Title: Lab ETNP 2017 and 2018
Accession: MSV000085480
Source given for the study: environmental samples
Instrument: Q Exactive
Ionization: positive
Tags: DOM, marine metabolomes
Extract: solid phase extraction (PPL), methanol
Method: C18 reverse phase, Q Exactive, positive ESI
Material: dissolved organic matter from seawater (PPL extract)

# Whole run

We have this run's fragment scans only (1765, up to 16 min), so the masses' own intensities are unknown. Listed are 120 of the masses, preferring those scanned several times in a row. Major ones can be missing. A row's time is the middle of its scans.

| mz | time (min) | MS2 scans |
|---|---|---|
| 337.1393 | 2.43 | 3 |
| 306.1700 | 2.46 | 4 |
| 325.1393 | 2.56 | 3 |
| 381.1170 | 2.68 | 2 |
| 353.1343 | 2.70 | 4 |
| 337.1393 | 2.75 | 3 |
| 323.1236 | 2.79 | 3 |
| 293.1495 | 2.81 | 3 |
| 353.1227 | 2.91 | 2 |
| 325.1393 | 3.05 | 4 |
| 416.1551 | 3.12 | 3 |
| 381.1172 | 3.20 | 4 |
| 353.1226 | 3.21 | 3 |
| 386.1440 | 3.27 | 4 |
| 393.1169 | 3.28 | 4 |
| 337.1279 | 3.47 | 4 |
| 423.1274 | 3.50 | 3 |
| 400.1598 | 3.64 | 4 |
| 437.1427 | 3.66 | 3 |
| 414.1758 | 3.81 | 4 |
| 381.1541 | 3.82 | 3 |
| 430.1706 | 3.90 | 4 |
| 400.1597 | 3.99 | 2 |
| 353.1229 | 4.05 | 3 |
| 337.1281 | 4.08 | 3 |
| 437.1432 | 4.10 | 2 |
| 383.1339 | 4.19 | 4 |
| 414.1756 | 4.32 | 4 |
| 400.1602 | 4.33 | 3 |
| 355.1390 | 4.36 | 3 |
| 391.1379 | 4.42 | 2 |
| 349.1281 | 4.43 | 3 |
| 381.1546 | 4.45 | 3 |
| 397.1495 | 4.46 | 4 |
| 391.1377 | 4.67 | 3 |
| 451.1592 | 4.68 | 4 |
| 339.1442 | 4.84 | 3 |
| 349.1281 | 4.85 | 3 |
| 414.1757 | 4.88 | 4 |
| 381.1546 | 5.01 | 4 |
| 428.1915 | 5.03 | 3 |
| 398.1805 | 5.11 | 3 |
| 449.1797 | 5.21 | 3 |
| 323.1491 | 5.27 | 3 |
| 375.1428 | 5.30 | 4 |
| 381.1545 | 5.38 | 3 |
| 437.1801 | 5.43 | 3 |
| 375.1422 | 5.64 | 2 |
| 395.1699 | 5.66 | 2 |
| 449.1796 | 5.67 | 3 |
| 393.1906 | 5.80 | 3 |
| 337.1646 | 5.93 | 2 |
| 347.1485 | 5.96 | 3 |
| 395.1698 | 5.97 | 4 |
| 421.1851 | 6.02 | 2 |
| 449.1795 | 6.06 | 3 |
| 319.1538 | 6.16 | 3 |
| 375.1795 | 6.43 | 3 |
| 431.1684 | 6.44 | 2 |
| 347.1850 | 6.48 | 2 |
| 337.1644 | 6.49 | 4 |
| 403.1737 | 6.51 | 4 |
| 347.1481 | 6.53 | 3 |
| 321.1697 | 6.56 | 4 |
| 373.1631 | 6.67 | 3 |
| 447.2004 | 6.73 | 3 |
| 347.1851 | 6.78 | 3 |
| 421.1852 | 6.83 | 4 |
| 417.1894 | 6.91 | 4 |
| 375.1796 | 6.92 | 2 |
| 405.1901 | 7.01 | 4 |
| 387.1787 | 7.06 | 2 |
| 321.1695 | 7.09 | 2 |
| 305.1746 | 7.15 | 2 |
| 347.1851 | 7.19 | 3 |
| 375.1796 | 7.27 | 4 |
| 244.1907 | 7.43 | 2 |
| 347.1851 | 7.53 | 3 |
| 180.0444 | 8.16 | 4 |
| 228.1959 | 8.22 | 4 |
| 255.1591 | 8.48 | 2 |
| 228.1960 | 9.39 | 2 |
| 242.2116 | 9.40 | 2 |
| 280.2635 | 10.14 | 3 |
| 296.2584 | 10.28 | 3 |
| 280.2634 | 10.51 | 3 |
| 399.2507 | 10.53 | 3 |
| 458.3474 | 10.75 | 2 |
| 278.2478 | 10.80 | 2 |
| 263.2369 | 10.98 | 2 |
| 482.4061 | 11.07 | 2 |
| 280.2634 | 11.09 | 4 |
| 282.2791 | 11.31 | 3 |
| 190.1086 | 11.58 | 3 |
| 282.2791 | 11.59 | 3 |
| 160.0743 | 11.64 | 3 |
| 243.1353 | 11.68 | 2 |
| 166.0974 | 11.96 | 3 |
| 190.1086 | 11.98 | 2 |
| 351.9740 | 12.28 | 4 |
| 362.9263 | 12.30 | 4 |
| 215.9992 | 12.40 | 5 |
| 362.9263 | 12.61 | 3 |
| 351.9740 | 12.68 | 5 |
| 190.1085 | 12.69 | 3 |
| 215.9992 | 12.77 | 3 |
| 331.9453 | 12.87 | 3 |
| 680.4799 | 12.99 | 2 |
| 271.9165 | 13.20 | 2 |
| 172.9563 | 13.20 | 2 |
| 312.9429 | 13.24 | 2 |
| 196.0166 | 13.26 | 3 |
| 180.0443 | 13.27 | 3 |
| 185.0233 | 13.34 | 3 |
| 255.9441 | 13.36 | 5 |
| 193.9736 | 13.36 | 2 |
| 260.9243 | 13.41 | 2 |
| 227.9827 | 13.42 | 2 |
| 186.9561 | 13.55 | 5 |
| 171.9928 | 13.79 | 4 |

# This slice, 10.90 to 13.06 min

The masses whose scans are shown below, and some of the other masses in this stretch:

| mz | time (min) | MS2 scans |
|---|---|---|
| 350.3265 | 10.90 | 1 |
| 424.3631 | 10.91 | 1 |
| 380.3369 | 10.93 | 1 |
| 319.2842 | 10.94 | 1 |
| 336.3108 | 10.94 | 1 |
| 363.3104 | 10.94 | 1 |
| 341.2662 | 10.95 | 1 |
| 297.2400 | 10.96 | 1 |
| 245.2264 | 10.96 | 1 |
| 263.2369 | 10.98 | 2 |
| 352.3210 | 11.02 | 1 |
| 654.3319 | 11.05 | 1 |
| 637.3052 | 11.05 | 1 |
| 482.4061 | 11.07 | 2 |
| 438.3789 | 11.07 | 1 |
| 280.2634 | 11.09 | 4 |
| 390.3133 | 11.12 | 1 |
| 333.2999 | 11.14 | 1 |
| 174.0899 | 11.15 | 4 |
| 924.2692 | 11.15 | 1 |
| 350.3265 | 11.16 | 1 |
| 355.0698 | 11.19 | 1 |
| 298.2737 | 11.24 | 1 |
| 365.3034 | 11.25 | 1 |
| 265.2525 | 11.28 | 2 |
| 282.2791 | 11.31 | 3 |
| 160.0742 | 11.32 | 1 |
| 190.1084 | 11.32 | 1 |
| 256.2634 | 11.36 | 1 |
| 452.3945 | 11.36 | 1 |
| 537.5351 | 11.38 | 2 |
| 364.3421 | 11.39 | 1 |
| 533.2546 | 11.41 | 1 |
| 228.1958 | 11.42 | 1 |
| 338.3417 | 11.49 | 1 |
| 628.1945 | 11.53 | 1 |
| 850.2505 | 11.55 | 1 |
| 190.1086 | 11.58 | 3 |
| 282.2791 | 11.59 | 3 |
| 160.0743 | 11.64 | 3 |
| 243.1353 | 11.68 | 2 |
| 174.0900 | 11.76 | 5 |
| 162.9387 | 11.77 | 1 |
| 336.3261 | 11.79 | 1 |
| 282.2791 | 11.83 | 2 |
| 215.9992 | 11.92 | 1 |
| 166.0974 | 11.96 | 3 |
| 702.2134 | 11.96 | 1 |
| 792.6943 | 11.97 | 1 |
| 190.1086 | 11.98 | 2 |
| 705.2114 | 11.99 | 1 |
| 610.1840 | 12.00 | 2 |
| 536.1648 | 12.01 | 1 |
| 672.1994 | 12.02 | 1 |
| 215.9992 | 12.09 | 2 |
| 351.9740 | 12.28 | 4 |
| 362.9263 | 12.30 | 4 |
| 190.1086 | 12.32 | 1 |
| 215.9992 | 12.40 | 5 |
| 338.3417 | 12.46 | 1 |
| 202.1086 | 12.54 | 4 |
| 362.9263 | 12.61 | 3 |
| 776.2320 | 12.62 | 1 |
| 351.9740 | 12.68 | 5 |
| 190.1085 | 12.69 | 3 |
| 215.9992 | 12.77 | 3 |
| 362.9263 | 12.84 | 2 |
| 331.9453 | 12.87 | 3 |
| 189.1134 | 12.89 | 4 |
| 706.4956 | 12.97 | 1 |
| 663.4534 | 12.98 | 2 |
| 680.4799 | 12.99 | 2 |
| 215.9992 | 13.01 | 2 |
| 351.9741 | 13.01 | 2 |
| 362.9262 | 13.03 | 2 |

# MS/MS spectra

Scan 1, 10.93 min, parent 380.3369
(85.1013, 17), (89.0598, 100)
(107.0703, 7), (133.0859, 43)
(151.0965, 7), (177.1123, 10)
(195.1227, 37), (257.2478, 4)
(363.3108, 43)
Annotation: [M+NH4]+ of C20H42O5; probably 3,6,9,12-Tetraoxatetracosan-1-ol, CCCCCCCCCCCCOCCOCCOCCOCCO or a near isomer. Confidence 0.83.
Peak formulas, by exact mass: m/z 85.1013 C6H13+; m/z 107.0703 C4H11O3+; m/z 151.0965 C6H15O4+; m/z 195.1227 C8H19O5+; m/z 363.3108 C20H43O5+

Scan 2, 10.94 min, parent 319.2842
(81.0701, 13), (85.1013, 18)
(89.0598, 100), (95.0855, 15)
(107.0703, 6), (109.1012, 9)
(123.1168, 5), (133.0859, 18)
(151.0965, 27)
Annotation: Tentative: Triethylene Glycol Monododecyl Ether (C18H38O4, [M+H]+), CCCCCCCCCCCCOCCOCCOCCO, or a close isomer. Chain, branch and double-bond positions are not determined.
Peak formulas, by exact mass: m/z 85.1013 C6H13+; m/z 107.0703 C4H11O3+; m/z 151.0965 C6H15O4+

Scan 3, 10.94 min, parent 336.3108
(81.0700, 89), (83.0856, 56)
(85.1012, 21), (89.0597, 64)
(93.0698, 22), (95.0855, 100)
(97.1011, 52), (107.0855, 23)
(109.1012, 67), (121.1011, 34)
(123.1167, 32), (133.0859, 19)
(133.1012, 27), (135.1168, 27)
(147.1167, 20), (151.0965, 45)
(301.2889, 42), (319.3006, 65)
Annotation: Comes out with scan 2, and the two masses fit one molecule, C18H38O4, as [M+H]+ there and [M+NH4]+ here. Tentatively Triethylene Glycol Monododecyl Ether, CCCCCCCCCCCCOCCOCCOCCO or a related isomer (C18H38O4, [M+NH4]+). A better scan would help confirm this. Confidence 0.67.
Peak formulas, by exact mass: m/z 81.0700 C6H9+; m/z 83.0856 C6H11+; m/z 85.1012 C6H13+; m/z 93.0698 C7H9+; m/z 95.0855 C7H11+; m/z 97.1011 C7H13+; m/z 107.0855 C8H11+; m/z 109.1012 C8H13+; m/z 121.1011 C9H13+; m/z 123.1167 C9H15+; m/z 133.1012 C10H13+; m/z 135.1168 C10H15+; m/z 147.1167 C11H15+; m/z 151.0965 C6H15O4+

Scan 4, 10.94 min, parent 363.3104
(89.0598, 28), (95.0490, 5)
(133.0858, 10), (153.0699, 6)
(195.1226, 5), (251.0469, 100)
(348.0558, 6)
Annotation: Elutes with scan 1, and the two masses fit one molecule, C20H42O5, as [M+NH4]+ there and [M+H]+ here. That would make the ion C20H43O5+.

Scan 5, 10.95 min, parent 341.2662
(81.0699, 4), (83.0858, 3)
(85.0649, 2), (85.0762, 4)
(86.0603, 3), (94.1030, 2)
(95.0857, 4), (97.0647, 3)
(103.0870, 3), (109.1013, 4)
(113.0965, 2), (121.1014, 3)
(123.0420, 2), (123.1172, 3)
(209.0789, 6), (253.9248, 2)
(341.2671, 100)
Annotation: Appears at about the same time as scan 2, and together they fit one molecule, C18H38O4, as [M+H]+ there and [M+Na]+ here. So this ion is probably C18H38NaO4+.
Peak formulas, by exact mass: m/z 81.0699 C6H9+; m/z 83.0858 C6H11+; m/z 85.0649 C5H9O+; m/z 95.0857 C7H11+; m/z 97.0647 C6H9O+; m/z 109.1013 C8H13+; m/z 113.0965 C7H13O+; m/z 121.1014 C9H13+; m/z 123.1172 C9H15+; m/z 341.2671 C18H38NaO4+ (precursor)

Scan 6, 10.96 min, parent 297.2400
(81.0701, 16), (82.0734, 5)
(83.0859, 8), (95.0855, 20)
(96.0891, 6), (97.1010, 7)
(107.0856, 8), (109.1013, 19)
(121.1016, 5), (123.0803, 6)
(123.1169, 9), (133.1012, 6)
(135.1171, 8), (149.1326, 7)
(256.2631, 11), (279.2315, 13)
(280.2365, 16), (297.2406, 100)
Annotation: Tentatively 2-(2-dodecoxyethoxy)ethanol, CCCCCCCCCCCCOCCOCCO or a related isomer (C16H34O3, [M+Na]+). Another ion of the same compound would help confirm this. Confidence 0.52.
Peak formulas, by exact mass: m/z 81.0701 C6H9+; m/z 83.0859 C6H11+; m/z 95.0855 C7H11+; m/z 97.1010 C7H13+; m/z 107.0856 C8H11+; m/z 109.1013 C8H13+; m/z 121.1016 C9H13+; m/z 123.1169 C9H15+; m/z 135.1171 C10H15+; m/z 149.1326 C11H17+; m/z 297.2406 C16H34NaO3+ (precursor)

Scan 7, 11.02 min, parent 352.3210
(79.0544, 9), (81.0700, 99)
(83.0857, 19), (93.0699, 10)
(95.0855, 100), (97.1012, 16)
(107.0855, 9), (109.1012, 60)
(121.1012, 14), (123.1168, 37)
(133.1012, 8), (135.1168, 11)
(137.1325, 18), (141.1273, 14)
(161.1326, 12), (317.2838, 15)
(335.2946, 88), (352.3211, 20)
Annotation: Tentatively the lipid FA 22:3 (C22H38O2, [M+NH4]+). Confidence 0.55.
Peak formulas, by exact mass: m/z 79.0544 C6H7+; m/z 81.0700 C6H9+; m/z 83.0857 C6H11+; m/z 93.0699 C7H9+; m/z 95.0855 C7H11+; m/z 97.1012 C7H13+; m/z 107.0855 C8H11+; m/z 109.1012 C8H13+; m/z 121.1012 C9H13+; m/z 123.1168 C9H15+; m/z 133.1012 C10H13+; m/z 135.1168 C10H15+; m/z 137.1325 C10H17+; m/z 141.1273 C9H17O+; m/z 161.1326 C12H17+; m/z 317.2838 C22H37O+; m/z 335.2946 C22H39O2+; m/z 352.3211 C22H42NO2+ (precursor)

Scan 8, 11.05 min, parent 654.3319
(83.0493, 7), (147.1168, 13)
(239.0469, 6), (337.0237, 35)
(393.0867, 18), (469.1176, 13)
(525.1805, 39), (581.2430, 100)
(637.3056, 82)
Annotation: [M+NH4]+ of C33H50O8P2; best candidate, uncertain: CC(C)(C)c1ccc(OP2(=O)OCC3(CO2)COP(=O)(Oc2ccc(C(C)(C)C)cc2C(C)(C)C)OC3)c(C(C)(C)C)c1. Confidence 0.66.
Candidates for C33H50O8P2 [M+NH4]+, with the chance of each: CC(C)(C)c1ccc(OP2(=O)OCC3(CO2)COP(=O)(Oc2ccc(C(C)(C)C)cc2C(C)(C)C)OC3)c(C(C)(C)C)c1: 0.66; something else: 0.34
Peak formulas, by exact mass: m/z 83.0493 C5H7O+; m/z 147.1168 C11H15+; m/z 239.0469 C11H12O4P+; m/z 337.0237 C11H15O8P2+; m/z 393.0867 C15H23O8P2+; m/z 469.1176 C21H27O8P2+; m/z 525.1805 C25H35O8P2+; m/z 581.2430 C29H43O8P2+; m/z 637.3056 C33H51O8P2+

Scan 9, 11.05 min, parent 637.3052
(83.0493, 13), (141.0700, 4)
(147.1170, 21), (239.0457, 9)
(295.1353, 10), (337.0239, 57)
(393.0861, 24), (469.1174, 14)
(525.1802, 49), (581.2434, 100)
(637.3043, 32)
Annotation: Comes out with scan 8, and the two masses fit one molecule, C33H50O8P2, as [M+NH4]+ there and [M+H]+ here. [M+H]+ of C33H50O8P2; best candidate, uncertain: CC(C)(C)c1ccc(OP2(=O)OCC3(CO2)COP(=O)(Oc2ccc(C(C)(C)C)cc2C(C)(C)C)OC3)c(C(C)(C)C)c1. Confidence 0.64. Class: Organic phosphoric acids and derivatives.
Candidates for C33H50O8P2 [M+H]+, with the chance of each: CC(C)(C)c1ccc(OP2(=O)OCC3(CO2)COP(=O)(Oc2ccc(C(C)(C)C)cc2C(C)(C)C)OC3)c(C(C)(C)C)c1: 0.64; something else: 0.36
Peak formulas, by exact mass: m/z 83.0493 C5H7O+; m/z 141.0700 C11H9+; m/z 147.1170 C11H15+; m/z 337.0239 C11H15O8P2+; m/z 393.0861 C15H23O8P2+; m/z 469.1174 C21H27O8P2+; m/z 525.1802 C25H35O8P2+; m/z 581.2434 C29H43O8P2+; m/z 637.3043 C33H51O8P2+ (precursor)

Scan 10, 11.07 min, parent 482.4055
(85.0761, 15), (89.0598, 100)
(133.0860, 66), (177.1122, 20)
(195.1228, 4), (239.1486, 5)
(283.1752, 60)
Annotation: C25H56NO7+; most likely C25H52O7 as [M+NH4]+. No structure assigned. Confidence 0.88.
Candidates for C25H52O7 [M+NH4]+, with the chance of each: CCCCCCCCCCCCCOCCOCCOCCOCCOCCOCCO: 0.27; CCCCCCCCCCCC(C)OCCOCCOCCOCCOCCOCCO (in silico): 0.08; something else: 0.65
Peak formulas, by exact mass: m/z 195.1228 C8H19O5+; m/z 239.1486 C10H23O6+; m/z 283.1752 C12H27O7+

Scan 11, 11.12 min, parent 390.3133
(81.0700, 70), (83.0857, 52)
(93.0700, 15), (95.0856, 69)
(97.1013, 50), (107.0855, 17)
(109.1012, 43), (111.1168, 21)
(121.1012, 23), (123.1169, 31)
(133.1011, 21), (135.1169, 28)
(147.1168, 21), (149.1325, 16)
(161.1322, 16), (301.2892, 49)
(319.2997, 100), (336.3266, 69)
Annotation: Fragments with one fitting formula: 161.1322 C12H17+, 149.1325 C11H17+, 147.1168 C11H15+, 135.1169 C10H15+, 133.1011 C10H13+, 123.1169 C9H15+, 121.1012 C9H13+, 111.1168 C8H15+, 109.1012 C8H13+, 107.0855 C8H11+, 97.1013 C7H13+, 95.0856 C7H11+, 93.0700 C7H9+, 83.0857 C6H11+, 81.0700 C6H9+. Tentative formulas, best first: C21H45NO3P+, score 0.18.

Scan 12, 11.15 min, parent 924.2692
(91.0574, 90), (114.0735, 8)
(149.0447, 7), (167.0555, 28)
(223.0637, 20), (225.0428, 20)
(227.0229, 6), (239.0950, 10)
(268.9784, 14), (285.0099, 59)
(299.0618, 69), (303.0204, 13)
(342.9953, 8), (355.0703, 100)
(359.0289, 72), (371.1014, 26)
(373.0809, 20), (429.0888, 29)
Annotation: Reads as siloxane background ion. Confidence 0.95.

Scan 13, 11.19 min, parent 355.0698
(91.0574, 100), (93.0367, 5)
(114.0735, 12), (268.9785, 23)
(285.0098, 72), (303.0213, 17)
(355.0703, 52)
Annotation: Reads as siloxane background ion. Confidence 0.95.

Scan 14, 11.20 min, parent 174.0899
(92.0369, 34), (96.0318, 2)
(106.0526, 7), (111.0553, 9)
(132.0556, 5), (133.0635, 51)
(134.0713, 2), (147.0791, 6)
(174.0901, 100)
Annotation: Losses from the precursor: HCN to 147.0791. Fragments with one fitting formula: 132.0556 C7H6N3+.

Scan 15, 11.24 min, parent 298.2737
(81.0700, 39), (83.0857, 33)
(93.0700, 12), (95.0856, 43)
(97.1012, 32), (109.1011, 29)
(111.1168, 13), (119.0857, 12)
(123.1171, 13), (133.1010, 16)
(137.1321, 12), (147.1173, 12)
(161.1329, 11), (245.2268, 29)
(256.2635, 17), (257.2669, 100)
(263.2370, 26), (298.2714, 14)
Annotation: Tentative composition C18H36NO2+. Confidence 0.89.
Peak formulas, by exact mass: m/z 81.0700 C6H9+; m/z 83.0857 C6H11+; m/z 93.0700 C7H9+; m/z 95.0856 C7H11+; m/z 97.1012 C7H13+; m/z 109.1011 C8H13+; m/z 111.1168 C8H15+; m/z 119.0857 C9H11+; m/z 123.1171 C9H15+; m/z 133.1010 C10H13+; m/z 137.1321 C10H17+; m/z 147.1173 C11H15+; m/z 161.1329 C12H17+; m/z 245.2268 C18H29+; m/z 256.2635 C16H34NO+; m/z 263.2370 C18H31O+; m/z 298.2714 C18H36NO2+ (precursor)

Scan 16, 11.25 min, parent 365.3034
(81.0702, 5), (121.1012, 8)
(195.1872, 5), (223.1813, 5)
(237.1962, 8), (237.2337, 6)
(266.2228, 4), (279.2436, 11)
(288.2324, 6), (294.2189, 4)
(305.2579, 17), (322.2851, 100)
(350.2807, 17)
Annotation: Fragments with one fitting formula: 121.1012 C9H13+, 81.0702 C6H9+.

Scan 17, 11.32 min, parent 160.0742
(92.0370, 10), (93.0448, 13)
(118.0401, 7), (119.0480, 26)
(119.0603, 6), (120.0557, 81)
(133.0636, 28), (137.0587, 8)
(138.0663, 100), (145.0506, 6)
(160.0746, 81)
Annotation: Losses from the precursor: HCN to 133.0636. Fragments with one fitting formula: 145.0506 C7H5N4+, 120.0557 C6H6N3+, 119.0603 C7H7N2+, 118.0401 C6H4N3+, 93.0448 C5H5N2+.

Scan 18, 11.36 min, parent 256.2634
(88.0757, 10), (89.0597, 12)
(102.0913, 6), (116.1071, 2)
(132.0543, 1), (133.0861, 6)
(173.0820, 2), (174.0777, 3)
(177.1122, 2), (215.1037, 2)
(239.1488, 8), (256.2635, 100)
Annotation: The ion is C16H34NO+. A better scan would help confirm this.

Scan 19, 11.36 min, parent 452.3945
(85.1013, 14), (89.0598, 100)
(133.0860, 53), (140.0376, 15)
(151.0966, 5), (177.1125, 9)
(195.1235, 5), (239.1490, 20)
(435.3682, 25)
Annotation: Tentatively CCCCCCCCCCCCCCOCCOCCOCCOCCOCCO or a related isomer (C24H50O6, [M+NH4]+). Confidence 0.54.
Peak formulas, by exact mass: m/z 85.1013 C6H13+; m/z 151.0966 C6H15O4+; m/z 195.1235 C8H19O5+; m/z 239.1490 C10H23O6+; m/z 435.3682 C24H51O6+

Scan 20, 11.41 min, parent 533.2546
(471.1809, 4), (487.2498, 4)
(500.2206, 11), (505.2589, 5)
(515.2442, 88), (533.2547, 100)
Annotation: C33H33N4O3+; most likely C33H32N4O3 as [M+H]+. No structure assigned. Confidence 0.81.
Peak formulas, by exact mass: m/z 471.1809 C30H23N4O2+; m/z 487.2498 C32H31N4O+; m/z 500.2206 C32H28N4O2+•; m/z 505.2589 C32H33N4O2+; m/z 515.2442 C33H31N4O2+; m/z 533.2547 C33H33N4O3+ (precursor)

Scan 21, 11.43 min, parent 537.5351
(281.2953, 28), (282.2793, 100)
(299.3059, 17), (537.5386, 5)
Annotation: [M+H]+ of C34H68N2O2; probably N-[2-(hexadecanoylamino)ethyl]hexadecanamide, CCCCCCCCCCCCCCCC(=O)NCCNC(=O)CCCCCCCCCCCCCCC or a near isomer. Confidence 0.73.
Peak formulas, by exact mass: m/z 281.2953 C18H37N2+; m/z 282.2793 C18H36NO+; m/z 299.3059 C18H39N2O+; m/z 537.5386 C34H69N2O2+ (precursor)

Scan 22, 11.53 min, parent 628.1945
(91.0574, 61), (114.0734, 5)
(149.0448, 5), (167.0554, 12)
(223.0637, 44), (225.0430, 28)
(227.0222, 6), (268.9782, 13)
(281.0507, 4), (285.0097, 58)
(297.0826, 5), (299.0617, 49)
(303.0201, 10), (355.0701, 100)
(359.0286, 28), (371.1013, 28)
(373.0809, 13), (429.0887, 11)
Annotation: Reads as siloxane background ion. Confidence 0.95.

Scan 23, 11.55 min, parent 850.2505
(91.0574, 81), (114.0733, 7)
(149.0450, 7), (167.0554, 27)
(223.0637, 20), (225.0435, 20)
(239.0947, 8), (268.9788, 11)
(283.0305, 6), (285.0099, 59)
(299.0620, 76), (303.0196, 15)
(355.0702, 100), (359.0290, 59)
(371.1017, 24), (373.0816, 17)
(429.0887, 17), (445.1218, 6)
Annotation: Reads as siloxane background ion. Confidence 0.95.

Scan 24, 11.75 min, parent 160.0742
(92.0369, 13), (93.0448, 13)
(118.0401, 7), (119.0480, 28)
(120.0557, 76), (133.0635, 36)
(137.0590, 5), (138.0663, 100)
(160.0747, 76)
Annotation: Losses from the precursor: HCN to 133.0635. Fragments with one fitting formula: 120.0557 C6H6N3+, 118.0401 C6H4N3+, 93.0448 C5H5N2+.

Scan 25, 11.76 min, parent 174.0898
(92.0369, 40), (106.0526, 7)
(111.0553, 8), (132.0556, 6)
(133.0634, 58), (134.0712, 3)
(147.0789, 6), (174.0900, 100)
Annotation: Losses from the precursor: HCN to 147.0789. Fragments with one fitting formula: 134.0712 C7H8N3+, 132.0556 C7H6N3+.

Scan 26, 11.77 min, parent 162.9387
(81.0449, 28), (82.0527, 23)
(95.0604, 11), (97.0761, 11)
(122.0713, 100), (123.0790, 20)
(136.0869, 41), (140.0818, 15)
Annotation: Unknown.

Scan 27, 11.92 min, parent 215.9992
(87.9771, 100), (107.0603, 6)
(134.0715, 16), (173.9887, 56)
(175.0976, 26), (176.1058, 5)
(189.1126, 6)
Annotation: Losses from the precursor: C2H2O to 173.9887.

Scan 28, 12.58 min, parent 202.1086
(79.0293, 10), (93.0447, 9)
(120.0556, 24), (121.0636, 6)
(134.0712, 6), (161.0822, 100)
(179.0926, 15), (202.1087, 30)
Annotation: The ion is C10H12N5+. Confidence 0.99.
Peak formulas, by exact mass: m/z 79.0293 C4H3N2+; m/z 93.0447 C5H5N2+; m/z 120.0556 C6H6N3+; m/z 134.0712 C7H8N3+; m/z 161.0822 C8H9N4+; m/z 202.1087 C10H12N5+ (precursor)

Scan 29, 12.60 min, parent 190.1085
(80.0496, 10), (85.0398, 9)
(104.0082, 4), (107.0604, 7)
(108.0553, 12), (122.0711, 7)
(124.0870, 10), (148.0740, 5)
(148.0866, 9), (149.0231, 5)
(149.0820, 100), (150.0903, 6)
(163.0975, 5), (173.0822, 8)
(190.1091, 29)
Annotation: The ion is C9H12N5+. Confidence 0.99.
Peak formulas, by exact mass: m/z 80.0496 C5H6N+; m/z 107.0604 C6H7N2+; m/z 108.0553 C5H6N3+; m/z 122.0711 C6H8N3+; m/z 124.0870 C6H10N3+; m/z 148.0866 C8H10N3+; m/z 149.0820 C7H9N4+; m/z 163.0975 C8H11N4+; m/z 173.0822 C9H9N4+; m/z 190.1091 C9H12N5+ (precursor)

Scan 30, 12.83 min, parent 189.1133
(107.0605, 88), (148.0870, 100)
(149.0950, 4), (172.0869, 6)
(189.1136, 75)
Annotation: The ion is C10H13N4+. Confidence 0.99.
Peak formulas, by exact mass: m/z 107.0605 C6H7N2+; m/z 148.0870 C8H10N3+; m/z 172.0869 C10H10N3+; m/z 189.1136 C10H13N4+ (precursor)

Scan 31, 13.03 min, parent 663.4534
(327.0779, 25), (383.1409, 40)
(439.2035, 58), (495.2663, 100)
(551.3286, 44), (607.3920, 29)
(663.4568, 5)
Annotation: Level 2: Tris(2,4-di-tert-butylphenyl)phosphate | C42H63O4P | [M+H]+ | CC(C)(C)c1ccc(OP(=O)(Oc2ccc(C(C)(C)C)cc2C(C)(C)C)Oc2ccc(C(C)(C)C)cc2C(C)(C)C)c(C(C)(C)C)c1.
Peak formulas, by exact mass: m/z 383.1409 C22H24O4P+; m/z 439.2035 C26H32O4P+; m/z 495.2663 C30H40O4P+; m/z 551.3286 C34H48O4P+; m/z 607.3920 C38H56O4P+; m/z 663.4568 C42H64O4P+ (precursor)

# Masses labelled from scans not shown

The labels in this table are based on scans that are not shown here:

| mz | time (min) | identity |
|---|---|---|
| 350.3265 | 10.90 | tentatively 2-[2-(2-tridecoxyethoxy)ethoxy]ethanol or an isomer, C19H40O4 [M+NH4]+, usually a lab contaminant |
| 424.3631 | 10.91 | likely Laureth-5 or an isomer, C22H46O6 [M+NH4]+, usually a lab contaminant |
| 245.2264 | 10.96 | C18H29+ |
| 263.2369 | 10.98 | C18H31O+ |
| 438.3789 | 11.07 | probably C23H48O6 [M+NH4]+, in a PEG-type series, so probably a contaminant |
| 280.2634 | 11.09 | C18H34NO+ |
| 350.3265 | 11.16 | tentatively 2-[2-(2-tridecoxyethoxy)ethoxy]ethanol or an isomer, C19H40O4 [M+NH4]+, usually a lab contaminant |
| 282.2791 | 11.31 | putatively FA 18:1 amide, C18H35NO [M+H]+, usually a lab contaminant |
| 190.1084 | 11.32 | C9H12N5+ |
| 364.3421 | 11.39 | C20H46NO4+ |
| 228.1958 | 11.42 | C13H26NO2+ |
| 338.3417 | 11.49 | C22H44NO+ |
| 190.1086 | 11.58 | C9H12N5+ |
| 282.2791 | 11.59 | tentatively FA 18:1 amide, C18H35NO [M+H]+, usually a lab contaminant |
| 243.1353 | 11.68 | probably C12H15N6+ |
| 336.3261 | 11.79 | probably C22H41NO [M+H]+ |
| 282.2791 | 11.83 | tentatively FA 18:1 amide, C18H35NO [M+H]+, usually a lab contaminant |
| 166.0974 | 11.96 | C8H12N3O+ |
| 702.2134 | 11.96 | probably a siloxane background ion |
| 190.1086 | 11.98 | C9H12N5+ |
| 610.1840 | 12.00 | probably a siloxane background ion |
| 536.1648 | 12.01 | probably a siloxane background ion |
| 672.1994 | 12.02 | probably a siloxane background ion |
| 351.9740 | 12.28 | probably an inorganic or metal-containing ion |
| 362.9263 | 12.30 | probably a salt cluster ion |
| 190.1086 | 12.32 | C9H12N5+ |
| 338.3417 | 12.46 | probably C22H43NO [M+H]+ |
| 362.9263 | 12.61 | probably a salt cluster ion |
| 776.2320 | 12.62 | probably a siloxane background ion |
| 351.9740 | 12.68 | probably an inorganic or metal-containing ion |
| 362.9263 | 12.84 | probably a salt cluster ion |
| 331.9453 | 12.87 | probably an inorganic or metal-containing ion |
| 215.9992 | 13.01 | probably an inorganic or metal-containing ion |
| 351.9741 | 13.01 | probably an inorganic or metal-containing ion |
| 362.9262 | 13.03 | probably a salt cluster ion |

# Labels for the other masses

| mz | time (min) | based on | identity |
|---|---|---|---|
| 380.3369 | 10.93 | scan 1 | likely 3,6,9,12-Tetraoxatetracosan-1-ol or an isomer, C20H42O5 [M+NH4]+, usually a lab contaminant |
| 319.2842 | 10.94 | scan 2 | tentatively Triethylene Glycol Monododecyl Ether or an isomer, C18H38O4 [M+H]+, usually a lab contaminant |
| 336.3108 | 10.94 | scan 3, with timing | probably [M+NH4]+ of the molecule that gives 319.2842 (tentatively Triethylene Glycol Monododecyl Ether or an isomer), usually a lab contaminant |
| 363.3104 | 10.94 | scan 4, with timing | probably [M+H]+ of the molecule that gives 380.3369 (likely 3,6,9,12-Tetraoxatetracosan-1-ol or an isomer), usually a lab contaminant |
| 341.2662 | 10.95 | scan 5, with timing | probably [M+Na]+ of the molecule that gives 319.2842 (tentatively Triethylene Glycol Monododecyl Ether or an isomer), usually a lab contaminant |
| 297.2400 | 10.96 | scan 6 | tentatively 2-(2-dodecoxyethoxy)ethanol or an isomer, C16H34O3 [M+Na]+, usually a lab contaminant |
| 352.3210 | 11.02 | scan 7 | tentatively FA 22:3, C22H38O2 [M+NH4]+ |
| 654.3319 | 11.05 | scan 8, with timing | probably [M+NH4]+ of the molecule that gives 637.3052 (C33H50O8P2), usually a lab contaminant |
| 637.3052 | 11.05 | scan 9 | tentatively CC(C)(C)c1ccc(OP2(=O)OCC3(CO2)COP(=O)(Oc2ccc(C(C)(C)C)cc2C(C)(C)C)OC3)c(C(C)(C)C)c1, C33H50O8P2 [M+H]+, usually a lab contaminant |
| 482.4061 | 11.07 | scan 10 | probably C25H52O7 [M+NH4]+, in a PEG-type series, so probably a contaminant |
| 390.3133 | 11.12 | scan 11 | not assigned |
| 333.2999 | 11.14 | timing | probably [M+H]+ of the molecule that gives 350.3265 (tentatively 2-[2-(2-tridecoxyethoxy)ethoxy]ethanol or an isomer), usually a lab contaminant |
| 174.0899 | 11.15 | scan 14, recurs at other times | not assigned (perhaps background, or a peak's tail) |
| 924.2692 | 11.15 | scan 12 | probably a siloxane background ion |
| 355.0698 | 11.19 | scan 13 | probably a siloxane background ion |
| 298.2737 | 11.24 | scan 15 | tentatively C18H36NO2+ |
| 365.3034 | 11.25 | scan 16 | not assigned |
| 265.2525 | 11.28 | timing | probably [M+H-NH3]+ of the molecule that gives 282.2791 (putatively FA 18:1 amide), usually a lab contaminant |
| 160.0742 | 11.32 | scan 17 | not assigned |
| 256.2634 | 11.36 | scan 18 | probably C16H34NO+ |
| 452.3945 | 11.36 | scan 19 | tentatively CCCCCCCCCCCCCCOCCOCCOCCOCCOCCO or an isomer, C24H50O6 [M+NH4]+, usually a lab contaminant |
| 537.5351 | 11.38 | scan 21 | likely N-[2-(hexadecanoylamino)ethyl]hexadecanamide or an isomer, C34H68N2O2 [M+H]+, usually a lab contaminant |
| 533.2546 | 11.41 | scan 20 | probably C33H32N4O3 [M+H]+ |
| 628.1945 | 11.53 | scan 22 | probably a siloxane background ion |
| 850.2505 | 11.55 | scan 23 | probably a siloxane background ion |
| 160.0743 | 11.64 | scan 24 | not assigned |
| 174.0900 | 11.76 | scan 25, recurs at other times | not assigned (perhaps background, or a peak's tail) |
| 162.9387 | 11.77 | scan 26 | not assigned |
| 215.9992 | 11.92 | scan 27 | not assigned |
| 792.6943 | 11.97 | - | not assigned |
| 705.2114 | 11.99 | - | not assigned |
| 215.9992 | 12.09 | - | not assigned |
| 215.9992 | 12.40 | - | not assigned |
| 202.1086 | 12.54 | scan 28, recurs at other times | C10H12N5+ (perhaps background, or a peak's tail) |
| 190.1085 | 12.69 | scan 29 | C9H12N5+ |
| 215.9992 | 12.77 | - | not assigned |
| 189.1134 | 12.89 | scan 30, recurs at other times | C10H13N4+ (perhaps background, or a peak's tail) |
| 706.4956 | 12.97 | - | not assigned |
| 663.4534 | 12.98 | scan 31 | putatively Tris(2,4-di-tert-butylphenyl)phosphate, C42H63O4P [M+H]+, usually a lab contaminant |
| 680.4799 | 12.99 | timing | probably [M+NH4]+ of the molecule that gives 663.4534 (putatively Tris(2,4-di-tert-butylphenyl)phosphate), usually a lab contaminant |

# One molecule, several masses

- At 10.93 min, 2 masses probably come from one molecule, likely 3,6,9,12-Tetraoxatetracosan-1-ol or an isomer (C20H42O5), usually a lab contaminant: 380.3369 [M+NH4]+ and 363.3104 [M+H]+.
- At 10.94 min, 3 masses probably come from one molecule, tentatively Triethylene Glycol Monododecyl Ether or an isomer (C18H38O4), usually a lab contaminant: 319.2842 [M+H]+, 341.2662 [M+Na]+ and 336.3108 [M+NH4]+.
- At 11.05 min, 2 masses probably come from one molecule, tentatively CC(C)(C)c1ccc(OP2(=O)OCC3(CO2)COP(=O)(Oc2ccc(C(C)(C)C)cc2C(C)(C)C)OC3)c(C(C)(C)C)c1 (C33H50O8P2), usually a lab contaminant: 637.3052 [M+H]+ and 654.3319 [M+NH4]+.
- At 11.16 min, 2 masses probably come from one molecule, tentatively 2-[2-(2-tridecoxyethoxy)ethoxy]ethanol or an isomer (C19H40O4), usually a lab contaminant: 350.3265 [M+NH4]+ and 333.2999 [M+H]+.
- At 11.31 min, 2 masses probably come from one molecule, putatively FA 18:1 amide (C18H35NO), usually a lab contaminant: 282.2791 [M+H]+ and 265.2525 [M+H-NH3]+.
- At 12.98 min, 2 masses probably come from one molecule, putatively Tris(2,4-di-tert-butylphenyl)phosphate (C42H63O4P), usually a lab contaminant: 663.4534 [M+H]+ and 680.4799 [M+NH4]+.